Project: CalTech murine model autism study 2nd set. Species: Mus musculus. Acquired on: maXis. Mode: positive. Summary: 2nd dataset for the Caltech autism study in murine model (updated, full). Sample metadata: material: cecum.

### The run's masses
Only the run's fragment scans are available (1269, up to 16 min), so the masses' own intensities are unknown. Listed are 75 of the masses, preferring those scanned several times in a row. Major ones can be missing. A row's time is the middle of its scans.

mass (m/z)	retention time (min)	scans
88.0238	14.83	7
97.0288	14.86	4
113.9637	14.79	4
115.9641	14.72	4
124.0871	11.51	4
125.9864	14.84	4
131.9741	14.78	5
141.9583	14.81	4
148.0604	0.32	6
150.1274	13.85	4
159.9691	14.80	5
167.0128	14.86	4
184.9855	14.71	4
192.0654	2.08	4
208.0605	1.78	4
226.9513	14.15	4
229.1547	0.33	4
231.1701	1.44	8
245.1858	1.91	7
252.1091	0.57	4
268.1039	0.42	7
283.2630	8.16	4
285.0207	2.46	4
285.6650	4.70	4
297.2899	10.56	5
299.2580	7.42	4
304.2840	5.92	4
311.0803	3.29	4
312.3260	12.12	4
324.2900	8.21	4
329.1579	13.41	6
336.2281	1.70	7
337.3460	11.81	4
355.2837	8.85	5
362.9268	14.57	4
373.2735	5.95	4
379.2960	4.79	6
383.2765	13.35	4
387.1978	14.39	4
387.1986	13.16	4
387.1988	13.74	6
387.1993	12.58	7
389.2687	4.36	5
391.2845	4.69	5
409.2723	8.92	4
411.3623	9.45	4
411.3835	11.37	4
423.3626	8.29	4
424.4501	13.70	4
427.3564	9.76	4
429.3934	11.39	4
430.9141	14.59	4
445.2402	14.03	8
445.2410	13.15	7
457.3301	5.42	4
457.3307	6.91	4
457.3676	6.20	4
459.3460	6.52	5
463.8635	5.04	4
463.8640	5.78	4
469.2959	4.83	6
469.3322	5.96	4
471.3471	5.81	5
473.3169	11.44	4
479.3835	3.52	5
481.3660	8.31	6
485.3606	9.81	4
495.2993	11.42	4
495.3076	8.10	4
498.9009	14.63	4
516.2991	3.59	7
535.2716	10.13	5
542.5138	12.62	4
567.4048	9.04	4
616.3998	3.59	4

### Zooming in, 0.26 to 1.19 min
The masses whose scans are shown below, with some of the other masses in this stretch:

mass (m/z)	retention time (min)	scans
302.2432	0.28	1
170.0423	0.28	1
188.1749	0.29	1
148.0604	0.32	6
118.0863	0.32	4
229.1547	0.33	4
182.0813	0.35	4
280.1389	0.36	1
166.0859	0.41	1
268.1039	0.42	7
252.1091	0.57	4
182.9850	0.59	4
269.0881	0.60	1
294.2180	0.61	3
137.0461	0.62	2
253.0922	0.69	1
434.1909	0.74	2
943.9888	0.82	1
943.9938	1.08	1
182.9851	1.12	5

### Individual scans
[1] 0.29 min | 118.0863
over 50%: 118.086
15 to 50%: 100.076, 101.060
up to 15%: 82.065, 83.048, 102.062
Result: The ion is C5H12NO2+. Confidence 1.00.
Annotated peaks:
- 83.048 = C5H7O+ (loss of H2O + NH3)
- 100.076 = C5H10NO+ (loss of H2O)
- 101.060 = C5H9O2+ (loss of NH3)
- 118.086 = C5H12NO2+ precursor

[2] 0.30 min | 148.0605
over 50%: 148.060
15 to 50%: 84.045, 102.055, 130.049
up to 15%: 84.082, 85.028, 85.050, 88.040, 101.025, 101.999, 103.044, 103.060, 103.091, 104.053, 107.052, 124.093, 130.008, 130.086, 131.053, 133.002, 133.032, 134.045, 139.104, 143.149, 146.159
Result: [M+H]+ of C5H9NO4: glutamic acid, NC(CCC(=O)O)C(=O)O. Confidence 0.92.
Annotated peaks:
- 84.045 = C4H6NO+ (loss of CH2O2 + H2O)
- 88.040 = C3H6NO2+ (loss of C2H4O2)
- 102.055 = C4H8NO2+ (loss of CH2O2)
- 130.049 = C5H8NO3+ (loss of H2O)
- 148.060 = C5H10NO4+ precursor
Ranked candidates for C5H9NO4 [M+H]+:
- 92% glutamic acid, NC(CCC(=O)O)C(=O)O
- 8% none of these

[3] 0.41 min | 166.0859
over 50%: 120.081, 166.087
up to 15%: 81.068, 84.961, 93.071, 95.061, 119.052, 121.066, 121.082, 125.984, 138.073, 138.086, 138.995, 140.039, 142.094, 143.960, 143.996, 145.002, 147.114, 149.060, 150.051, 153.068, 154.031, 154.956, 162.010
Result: The ion is C9H12NO2+. Confidence 0.99.
Annotated peaks:
- 93.071 = C7H9+ (loss of C2H3NO2)
- 120.081 = C8H10N+ (loss of CH2O2)
- 149.060 = C9H9O2+ (loss of NH3)
- 166.087 = C9H12NO2+ precursor
Ranked candidates for C9H8O2 [M+NH4]+:
- 22% Cinnamic acid, O=C(O)C=Cc1ccccc1
- 78% none of these

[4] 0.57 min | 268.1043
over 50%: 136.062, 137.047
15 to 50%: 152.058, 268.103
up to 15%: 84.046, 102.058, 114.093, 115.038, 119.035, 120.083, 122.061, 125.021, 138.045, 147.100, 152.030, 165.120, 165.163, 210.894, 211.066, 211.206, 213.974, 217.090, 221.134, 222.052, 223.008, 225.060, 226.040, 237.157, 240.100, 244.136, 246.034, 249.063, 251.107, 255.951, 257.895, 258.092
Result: Likely Adenosine, Nc1ncnc2c1ncn2C1OC(CO)C(O)C1O (C10H13N5O4, [M+H]+). A better scan would help confirm this. Confidence 0.76.
Annotated peaks:
- 136.062 = C5H6N5+ protonated adenine
- 137.047 = C5H5N4O+
- 152.058 = C7H8N2O2+•
- 222.052 = C9H8N3O4+ (loss of CH6N2)
- 268.103 = C10H14N5O4+ precursor
Ranked candidates for C10H13N5O4 [M+H]+:
- 76% Adenosine, Nc1ncnc2c1ncn2C1OC(CO)C(O)C1O
- 24% none of these

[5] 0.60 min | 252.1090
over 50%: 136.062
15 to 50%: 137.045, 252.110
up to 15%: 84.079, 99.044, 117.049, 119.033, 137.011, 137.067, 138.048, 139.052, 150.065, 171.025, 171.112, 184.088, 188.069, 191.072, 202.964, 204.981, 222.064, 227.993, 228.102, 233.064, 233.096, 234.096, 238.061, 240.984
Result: C10H14N5O3+; most likely C10H13N5O3 as [M+H]+. No structure assigned. A better scan would help confirm this. Confidence 0.85.
Annotated peaks:
- 136.062 = C5H6N5+
- 222.064 = C8H8N5O3+ (loss of C2H6)
- 252.110 = C10H14N5O3+ precursor
Ranked candidates for C10H13N5O3 [M+H]+:
- 23% cordycepin, Nc1ncnc2c1ncn2C1OC(CO)CC1O
- 6% 5'-deoxyadenosine, CC1OC(n2cnc3c(N)ncnc32)C(O)C1O
- 5% Oxetanocin A, Nc1ncnc2c1ncn2C1OC(CO)C1CO
- 4% Deoxyadenosine, Nc1ncnc2c1ncn2C1CC(O)C(CO)O1
- 3% Nc1ncnc2c1ncn2C1OCC(CO)C1O
- 59% none of these

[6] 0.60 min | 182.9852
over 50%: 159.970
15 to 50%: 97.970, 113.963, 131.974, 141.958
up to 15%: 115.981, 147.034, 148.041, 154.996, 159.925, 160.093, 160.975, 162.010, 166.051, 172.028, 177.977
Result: Likely inorganic or metal-containing ion. Confidence 0.80.

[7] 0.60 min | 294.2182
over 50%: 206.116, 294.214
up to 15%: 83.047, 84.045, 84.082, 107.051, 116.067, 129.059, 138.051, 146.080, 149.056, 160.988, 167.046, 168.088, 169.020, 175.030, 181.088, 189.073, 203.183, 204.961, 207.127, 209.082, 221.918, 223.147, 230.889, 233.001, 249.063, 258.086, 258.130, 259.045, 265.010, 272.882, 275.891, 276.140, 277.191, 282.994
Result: Neutral losses: NH3 to 277.191. Fragments with one fitting formula: 84.082 C5H10N+, 84.045 C4H6NO+.

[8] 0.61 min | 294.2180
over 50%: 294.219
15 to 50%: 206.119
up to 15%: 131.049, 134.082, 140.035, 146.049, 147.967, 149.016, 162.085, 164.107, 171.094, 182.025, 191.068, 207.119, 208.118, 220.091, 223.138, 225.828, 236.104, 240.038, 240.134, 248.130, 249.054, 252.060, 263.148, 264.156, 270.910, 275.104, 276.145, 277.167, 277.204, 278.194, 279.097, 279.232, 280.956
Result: Ion formula probably C16H28N3O2+. A better scan would help confirm this.

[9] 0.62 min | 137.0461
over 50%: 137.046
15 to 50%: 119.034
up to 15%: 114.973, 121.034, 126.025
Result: The ion is C5H5N4O+. A better scan would help confirm this.

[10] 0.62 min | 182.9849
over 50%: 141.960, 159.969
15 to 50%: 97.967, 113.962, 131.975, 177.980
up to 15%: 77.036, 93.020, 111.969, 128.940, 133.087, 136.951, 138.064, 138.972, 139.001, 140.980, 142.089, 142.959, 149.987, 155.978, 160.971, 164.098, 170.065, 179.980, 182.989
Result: Likely inorganic or metal-containing ion. Confidence 0.80.

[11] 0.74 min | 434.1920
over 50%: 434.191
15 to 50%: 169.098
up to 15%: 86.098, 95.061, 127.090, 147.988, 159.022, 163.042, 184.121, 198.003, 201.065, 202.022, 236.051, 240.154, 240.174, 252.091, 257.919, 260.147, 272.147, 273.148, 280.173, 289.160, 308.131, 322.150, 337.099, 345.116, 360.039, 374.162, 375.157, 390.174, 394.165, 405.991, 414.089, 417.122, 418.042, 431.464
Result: Fragments with one fitting formula: 95.061 C5H7N2+, 86.098 C5H12N+.

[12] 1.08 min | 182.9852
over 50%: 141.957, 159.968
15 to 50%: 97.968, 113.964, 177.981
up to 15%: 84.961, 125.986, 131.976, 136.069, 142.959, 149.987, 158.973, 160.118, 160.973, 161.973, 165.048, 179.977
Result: Likely inorganic or metal-containing ion. Confidence 0.80.

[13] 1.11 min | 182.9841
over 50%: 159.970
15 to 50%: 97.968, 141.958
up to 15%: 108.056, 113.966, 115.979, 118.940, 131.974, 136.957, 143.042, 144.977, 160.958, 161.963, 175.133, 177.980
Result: Likely inorganic or metal-containing ion. Confidence 0.80.

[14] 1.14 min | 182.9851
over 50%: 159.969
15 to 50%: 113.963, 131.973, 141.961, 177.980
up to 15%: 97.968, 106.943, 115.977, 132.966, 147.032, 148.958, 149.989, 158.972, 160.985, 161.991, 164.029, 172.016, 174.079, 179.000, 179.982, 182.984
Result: Likely inorganic or metal-containing ion. Confidence 0.80.

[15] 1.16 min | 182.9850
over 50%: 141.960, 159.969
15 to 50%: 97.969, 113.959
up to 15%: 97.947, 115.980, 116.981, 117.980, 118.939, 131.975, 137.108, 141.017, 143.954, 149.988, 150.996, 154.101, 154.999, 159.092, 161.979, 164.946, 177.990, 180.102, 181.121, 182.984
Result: Likely inorganic or metal-containing ion. Confidence 0.80.

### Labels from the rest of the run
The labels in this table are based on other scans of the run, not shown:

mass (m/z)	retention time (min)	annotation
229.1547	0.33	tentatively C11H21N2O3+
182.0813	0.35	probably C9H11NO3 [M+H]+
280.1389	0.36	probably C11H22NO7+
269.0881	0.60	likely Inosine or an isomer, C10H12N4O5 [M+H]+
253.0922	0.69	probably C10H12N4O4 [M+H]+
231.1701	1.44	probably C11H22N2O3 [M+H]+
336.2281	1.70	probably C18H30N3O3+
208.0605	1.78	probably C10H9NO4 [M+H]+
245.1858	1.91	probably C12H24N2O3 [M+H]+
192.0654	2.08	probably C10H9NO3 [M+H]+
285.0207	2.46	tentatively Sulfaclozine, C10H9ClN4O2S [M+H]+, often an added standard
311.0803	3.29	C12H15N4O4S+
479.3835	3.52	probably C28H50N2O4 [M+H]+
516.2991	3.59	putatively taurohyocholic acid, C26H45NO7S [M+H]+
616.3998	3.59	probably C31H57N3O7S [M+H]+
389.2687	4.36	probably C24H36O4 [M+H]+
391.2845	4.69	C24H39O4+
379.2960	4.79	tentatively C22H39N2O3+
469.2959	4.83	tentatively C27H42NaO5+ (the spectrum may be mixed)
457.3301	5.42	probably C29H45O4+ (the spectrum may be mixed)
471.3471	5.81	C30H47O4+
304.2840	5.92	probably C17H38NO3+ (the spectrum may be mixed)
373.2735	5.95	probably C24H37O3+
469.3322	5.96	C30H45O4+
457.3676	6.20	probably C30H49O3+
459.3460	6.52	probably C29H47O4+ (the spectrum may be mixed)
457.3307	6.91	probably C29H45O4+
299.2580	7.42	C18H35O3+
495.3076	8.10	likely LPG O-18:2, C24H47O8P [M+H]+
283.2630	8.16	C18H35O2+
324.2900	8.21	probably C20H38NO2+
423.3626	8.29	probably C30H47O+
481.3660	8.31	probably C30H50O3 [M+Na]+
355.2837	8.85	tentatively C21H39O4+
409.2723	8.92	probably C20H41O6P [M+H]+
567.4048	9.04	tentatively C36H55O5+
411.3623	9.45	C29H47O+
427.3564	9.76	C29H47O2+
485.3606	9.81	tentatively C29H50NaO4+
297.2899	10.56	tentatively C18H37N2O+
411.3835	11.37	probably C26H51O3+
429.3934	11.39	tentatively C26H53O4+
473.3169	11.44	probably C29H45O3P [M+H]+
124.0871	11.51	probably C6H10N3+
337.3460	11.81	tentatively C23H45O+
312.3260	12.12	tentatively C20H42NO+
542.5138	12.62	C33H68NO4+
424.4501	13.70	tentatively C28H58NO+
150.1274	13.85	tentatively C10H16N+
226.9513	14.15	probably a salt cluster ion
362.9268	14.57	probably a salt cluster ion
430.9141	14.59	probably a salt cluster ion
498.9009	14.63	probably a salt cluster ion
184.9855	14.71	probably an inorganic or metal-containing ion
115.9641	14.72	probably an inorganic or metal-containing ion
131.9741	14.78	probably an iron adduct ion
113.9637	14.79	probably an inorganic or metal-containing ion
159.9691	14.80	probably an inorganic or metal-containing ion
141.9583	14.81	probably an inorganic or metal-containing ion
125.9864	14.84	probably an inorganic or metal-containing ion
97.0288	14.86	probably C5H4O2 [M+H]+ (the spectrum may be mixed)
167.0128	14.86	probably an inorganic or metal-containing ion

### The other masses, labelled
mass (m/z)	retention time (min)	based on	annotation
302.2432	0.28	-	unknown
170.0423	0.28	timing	probably [M+Na]+ of the molecule that gives 148.0604 (glutamic acid)
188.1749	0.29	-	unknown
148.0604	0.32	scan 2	glutamic acid, C5H9NO4 [M+H]+
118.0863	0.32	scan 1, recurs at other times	C5H12NO2+ (perhaps background, or a peak's tail)
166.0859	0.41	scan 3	C9H12NO2+
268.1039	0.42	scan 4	likely Adenosine, C10H13N5O4 [M+H]+
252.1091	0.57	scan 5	probably C10H13N5O3 [M+H]+
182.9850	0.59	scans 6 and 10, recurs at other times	probably an inorganic or metal-containing ion (perhaps background, or a peak's tail)
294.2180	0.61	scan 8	tentatively C16H28N3O2+
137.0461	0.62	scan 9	probably C5H5N4O+
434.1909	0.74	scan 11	unknown
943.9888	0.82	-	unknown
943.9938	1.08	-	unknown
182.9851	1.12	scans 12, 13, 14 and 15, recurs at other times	probably an inorganic or metal-containing ion (perhaps background, or a peak's tail)
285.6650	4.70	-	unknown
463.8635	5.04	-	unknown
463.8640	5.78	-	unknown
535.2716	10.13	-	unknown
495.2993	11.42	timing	probably [M+Na]+ of the molecule that gives 473.3169 (C29H45O3P)
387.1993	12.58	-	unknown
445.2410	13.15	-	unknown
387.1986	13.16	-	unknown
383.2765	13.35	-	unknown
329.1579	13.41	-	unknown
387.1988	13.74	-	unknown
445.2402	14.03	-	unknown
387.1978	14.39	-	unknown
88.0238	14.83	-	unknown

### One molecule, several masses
- At 0.32 min, 2 masses probably come from one molecule, glutamic acid (C5H9NO4): 148.0604 [M+H]+ and 170.0423 [M+Na]+.
- At 11.44 min, 2 masses probably come from one molecule, C29H45O3P: 473.3169 [M+H]+ and 495.2993 [M+Na]+.